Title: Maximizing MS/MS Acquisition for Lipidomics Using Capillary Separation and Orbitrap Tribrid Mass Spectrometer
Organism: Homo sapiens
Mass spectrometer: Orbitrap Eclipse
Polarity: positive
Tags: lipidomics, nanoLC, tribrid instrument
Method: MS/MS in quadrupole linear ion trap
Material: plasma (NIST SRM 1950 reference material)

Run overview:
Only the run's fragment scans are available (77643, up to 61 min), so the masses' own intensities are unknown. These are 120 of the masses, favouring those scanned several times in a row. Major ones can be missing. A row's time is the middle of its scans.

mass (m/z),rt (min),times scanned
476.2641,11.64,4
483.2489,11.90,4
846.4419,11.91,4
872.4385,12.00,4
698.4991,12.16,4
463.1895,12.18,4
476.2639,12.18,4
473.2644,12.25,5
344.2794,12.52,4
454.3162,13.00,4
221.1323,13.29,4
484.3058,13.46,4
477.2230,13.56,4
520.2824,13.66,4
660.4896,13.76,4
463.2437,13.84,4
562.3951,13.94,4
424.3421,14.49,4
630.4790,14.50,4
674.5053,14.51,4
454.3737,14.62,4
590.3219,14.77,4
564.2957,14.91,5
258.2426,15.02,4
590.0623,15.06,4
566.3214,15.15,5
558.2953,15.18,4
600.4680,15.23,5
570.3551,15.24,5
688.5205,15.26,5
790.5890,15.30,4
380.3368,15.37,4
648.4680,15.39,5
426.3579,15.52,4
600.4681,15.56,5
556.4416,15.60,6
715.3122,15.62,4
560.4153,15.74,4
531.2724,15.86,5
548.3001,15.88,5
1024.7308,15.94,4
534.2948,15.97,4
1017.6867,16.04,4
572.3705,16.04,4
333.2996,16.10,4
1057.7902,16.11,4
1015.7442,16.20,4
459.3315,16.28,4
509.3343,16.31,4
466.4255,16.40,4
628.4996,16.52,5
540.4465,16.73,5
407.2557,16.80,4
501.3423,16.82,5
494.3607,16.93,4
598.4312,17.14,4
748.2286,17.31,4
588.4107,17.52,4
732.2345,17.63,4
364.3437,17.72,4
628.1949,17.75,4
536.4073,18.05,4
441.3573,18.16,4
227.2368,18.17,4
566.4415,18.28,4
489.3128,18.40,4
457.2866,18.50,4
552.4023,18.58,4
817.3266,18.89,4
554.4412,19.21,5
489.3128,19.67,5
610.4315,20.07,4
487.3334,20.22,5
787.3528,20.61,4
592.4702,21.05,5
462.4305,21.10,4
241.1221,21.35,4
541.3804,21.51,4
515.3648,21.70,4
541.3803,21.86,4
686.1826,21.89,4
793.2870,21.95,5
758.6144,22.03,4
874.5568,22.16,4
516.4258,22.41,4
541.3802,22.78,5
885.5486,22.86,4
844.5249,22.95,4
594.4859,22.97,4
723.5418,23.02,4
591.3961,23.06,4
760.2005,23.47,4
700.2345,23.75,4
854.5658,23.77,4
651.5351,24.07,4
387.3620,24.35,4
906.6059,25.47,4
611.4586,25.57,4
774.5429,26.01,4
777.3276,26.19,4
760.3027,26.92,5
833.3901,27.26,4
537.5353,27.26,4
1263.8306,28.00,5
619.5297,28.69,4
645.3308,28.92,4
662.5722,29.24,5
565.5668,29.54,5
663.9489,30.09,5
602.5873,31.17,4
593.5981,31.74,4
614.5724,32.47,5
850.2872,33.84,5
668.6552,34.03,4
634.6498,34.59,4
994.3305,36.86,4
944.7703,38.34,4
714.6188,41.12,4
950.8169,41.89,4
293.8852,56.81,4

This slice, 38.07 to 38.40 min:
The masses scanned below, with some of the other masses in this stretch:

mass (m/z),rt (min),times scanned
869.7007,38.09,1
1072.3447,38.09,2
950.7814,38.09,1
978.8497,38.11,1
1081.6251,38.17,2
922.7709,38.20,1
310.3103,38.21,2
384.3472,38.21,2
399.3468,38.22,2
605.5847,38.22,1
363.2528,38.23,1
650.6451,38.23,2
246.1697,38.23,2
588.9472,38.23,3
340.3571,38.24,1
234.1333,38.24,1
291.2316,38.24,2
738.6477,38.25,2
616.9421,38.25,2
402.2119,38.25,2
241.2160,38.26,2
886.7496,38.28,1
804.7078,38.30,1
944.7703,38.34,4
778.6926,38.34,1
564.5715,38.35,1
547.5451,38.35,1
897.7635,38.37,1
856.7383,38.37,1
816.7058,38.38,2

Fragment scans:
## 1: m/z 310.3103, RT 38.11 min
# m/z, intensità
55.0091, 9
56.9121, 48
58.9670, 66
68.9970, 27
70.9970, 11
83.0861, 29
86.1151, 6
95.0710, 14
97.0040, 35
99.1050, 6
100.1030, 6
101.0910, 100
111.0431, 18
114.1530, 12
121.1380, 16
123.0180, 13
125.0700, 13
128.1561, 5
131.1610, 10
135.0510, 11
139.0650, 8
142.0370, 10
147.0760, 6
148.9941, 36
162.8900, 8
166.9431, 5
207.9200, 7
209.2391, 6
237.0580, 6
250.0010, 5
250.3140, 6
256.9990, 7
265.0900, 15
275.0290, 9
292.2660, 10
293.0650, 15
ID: Tentative composition C20H40NO+. Some main peaks are unassigned, so the spectrum may be mixed.

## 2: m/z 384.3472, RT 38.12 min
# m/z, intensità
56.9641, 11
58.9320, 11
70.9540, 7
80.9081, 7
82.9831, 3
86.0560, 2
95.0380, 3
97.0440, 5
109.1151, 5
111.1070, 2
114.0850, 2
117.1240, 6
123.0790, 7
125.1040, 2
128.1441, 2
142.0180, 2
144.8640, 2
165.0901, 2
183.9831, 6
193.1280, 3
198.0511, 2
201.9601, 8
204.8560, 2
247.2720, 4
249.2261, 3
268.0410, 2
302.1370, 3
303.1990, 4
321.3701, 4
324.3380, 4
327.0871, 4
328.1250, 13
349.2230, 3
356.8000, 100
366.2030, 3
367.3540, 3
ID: Tentative composition C23H46NO3+. This scan alone may not settle the call. Some main peaks are unassigned, so the spectrum may be mixed.

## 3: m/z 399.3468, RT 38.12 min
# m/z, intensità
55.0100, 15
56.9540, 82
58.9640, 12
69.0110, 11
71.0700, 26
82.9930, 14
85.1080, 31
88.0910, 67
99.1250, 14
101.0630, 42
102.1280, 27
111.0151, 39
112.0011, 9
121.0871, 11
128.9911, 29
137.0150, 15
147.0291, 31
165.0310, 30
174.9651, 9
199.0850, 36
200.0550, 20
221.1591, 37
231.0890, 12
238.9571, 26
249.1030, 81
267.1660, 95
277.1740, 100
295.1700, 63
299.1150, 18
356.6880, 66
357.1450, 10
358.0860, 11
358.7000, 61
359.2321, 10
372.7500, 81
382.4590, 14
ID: No confident formula. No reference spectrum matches.

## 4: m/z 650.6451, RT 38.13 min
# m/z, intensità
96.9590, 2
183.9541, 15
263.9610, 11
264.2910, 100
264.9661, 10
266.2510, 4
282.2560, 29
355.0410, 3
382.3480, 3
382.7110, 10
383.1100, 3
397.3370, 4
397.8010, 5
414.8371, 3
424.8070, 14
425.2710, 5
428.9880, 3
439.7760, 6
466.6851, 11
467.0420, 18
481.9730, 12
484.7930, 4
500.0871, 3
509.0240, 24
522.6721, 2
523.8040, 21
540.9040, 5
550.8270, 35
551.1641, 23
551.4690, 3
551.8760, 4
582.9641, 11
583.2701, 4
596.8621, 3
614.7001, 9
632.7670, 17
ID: Tentative composition C42H84NO3+. Some main peaks are unassigned, so the spectrum may be mixed.

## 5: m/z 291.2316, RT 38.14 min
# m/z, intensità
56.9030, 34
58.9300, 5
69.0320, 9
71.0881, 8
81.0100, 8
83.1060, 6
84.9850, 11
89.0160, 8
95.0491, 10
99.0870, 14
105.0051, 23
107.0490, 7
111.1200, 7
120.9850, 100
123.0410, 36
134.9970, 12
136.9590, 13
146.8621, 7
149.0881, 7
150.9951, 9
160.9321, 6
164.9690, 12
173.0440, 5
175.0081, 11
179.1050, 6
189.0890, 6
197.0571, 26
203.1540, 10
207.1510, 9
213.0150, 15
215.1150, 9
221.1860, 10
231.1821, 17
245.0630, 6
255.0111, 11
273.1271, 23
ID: No confident formula. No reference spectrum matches.

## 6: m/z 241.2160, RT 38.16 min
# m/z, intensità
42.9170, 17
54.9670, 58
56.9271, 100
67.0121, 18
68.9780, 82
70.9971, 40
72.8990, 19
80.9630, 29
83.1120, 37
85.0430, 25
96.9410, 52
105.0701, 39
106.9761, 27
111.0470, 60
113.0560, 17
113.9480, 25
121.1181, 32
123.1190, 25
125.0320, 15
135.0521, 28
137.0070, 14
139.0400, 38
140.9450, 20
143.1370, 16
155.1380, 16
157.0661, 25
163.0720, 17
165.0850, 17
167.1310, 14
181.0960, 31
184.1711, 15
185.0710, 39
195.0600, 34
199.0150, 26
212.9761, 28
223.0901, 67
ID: Tentative composition C15H29O2+. Some main peaks are unassigned, so the spectrum may be mixed.

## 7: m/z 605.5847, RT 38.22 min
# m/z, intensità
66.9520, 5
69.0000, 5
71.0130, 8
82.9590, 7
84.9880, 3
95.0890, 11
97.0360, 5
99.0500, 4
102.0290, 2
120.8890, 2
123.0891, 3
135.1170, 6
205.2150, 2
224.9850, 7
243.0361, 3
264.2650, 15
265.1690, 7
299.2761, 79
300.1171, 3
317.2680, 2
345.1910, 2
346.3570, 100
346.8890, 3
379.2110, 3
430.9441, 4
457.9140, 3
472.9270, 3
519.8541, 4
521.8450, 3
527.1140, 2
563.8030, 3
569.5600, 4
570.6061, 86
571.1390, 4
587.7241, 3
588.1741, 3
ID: No confident formula. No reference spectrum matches.

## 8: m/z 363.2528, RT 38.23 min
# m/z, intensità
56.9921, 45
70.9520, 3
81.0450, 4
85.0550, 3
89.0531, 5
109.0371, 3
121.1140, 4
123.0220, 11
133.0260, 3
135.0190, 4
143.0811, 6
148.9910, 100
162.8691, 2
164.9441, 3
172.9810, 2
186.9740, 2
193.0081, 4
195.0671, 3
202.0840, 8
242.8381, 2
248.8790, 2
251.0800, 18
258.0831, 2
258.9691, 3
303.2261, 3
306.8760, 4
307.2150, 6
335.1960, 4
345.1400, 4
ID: Ion formula C22H35O4+; adduct and structure open. This scan alone may not settle the call. Some main peaks are unassigned, so the spectrum may be mixed.

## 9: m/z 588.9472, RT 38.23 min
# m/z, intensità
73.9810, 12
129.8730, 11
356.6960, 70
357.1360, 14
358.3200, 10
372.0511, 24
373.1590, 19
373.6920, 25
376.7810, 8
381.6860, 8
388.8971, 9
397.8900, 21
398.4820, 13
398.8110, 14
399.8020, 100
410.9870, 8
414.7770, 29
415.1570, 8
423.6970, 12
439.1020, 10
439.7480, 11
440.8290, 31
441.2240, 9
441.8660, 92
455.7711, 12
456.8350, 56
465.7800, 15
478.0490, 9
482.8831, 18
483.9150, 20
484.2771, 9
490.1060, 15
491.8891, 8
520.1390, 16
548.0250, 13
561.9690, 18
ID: Likely inorganic or metal-containing ion.

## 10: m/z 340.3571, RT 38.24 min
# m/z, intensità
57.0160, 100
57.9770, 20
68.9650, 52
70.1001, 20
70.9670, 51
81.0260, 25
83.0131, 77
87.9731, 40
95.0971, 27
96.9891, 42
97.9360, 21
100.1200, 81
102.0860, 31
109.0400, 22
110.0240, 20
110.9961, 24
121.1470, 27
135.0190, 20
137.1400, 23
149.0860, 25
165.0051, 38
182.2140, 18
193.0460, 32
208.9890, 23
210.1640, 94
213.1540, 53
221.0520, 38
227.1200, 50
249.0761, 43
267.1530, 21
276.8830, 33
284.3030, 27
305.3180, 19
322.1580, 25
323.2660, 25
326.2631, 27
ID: Neutral losses: H2O + NH3 to 305.3180. No confident formula. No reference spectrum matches.

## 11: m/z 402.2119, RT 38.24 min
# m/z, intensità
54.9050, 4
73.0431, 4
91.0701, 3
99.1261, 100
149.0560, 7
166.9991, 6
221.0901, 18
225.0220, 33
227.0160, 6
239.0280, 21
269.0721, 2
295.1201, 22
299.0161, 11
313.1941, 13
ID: Likely siloxane background ion. This scan alone may not settle the call.

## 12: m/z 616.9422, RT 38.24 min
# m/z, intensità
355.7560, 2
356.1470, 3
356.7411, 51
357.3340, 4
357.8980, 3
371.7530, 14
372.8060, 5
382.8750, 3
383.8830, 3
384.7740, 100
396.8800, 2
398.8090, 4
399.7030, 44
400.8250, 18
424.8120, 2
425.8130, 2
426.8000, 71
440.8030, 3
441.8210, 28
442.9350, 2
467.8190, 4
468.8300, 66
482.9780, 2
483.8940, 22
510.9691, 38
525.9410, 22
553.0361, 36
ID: Likely inorganic or metal-containing ion.

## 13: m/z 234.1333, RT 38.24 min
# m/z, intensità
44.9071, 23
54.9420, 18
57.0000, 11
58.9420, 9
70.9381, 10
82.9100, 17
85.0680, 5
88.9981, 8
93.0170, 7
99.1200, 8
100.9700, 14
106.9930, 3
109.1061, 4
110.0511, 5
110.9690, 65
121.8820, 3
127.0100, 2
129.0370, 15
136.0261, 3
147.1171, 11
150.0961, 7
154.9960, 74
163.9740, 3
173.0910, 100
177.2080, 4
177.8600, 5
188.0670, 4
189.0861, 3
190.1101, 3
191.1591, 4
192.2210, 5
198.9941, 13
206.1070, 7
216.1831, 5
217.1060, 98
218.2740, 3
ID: Neutral losses: NH3 to 217.1060. No confident formula. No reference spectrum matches.

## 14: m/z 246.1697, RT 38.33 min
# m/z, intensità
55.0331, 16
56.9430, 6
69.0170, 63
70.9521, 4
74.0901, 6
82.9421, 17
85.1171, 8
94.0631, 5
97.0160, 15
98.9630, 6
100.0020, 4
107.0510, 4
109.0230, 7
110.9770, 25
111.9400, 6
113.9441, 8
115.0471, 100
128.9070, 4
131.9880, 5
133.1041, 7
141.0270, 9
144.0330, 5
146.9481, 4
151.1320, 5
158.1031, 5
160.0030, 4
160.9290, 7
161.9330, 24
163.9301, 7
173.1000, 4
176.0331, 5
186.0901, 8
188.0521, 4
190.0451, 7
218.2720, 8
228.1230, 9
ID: Tentative composition C12H24NO4+. This scan alone may not settle the call. Some main peaks are unassigned, so the spectrum may be mixed.

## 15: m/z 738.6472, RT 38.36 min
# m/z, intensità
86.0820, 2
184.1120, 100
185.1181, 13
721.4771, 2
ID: Candidate ion formulas, none certain: C45H85N3NaO3+, score 0.19. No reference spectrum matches.

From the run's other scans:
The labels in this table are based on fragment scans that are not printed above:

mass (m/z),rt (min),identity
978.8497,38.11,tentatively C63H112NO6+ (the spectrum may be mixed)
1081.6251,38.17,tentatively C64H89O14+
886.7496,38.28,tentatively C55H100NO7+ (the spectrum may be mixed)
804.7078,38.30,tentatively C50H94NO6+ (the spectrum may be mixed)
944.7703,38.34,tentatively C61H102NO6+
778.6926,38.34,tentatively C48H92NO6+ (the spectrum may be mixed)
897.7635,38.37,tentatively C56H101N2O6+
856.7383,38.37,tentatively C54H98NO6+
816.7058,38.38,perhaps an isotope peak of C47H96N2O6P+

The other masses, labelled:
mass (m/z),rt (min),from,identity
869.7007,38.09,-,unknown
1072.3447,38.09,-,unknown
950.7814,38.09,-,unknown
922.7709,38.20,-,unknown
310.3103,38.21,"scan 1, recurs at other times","tentatively C20H40NO+ (the spectrum may be mixed) (perhaps background, or a peak's tail)"
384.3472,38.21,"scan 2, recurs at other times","tentatively C23H46NO3+ (the spectrum may be mixed) (perhaps background, or a peak's tail)"
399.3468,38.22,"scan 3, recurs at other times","unknown (perhaps background, or a peak's tail)"
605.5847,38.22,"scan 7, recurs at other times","unknown (perhaps background, or a peak's tail)"
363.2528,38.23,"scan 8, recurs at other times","probably C22H35O4+ (the spectrum may be mixed) (perhaps background, or a peak's tail)"
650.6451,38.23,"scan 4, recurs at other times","tentatively C42H84NO3+ (the spectrum may be mixed) (perhaps background, or a peak's tail)"
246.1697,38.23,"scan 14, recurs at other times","tentatively C12H24NO4+ (the spectrum may be mixed) (perhaps background, or a peak's tail)"
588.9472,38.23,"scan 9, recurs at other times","probably an inorganic or metal-containing ion (perhaps background, or a peak's tail)"
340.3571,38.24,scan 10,unknown
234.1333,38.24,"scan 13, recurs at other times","unknown (perhaps background, or a peak's tail)"
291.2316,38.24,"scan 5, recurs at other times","unknown (perhaps background, or a peak's tail)"
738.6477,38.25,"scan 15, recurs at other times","unknown (perhaps background, or a peak's tail)"
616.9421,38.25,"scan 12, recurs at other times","probably an inorganic or metal-containing ion (perhaps background, or a peak's tail)"
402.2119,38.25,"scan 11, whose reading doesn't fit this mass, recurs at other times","unknown (perhaps background, or a peak's tail)"
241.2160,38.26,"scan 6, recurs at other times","tentatively C15H29O2+ (the spectrum may be mixed) (perhaps background, or a peak's tail)"
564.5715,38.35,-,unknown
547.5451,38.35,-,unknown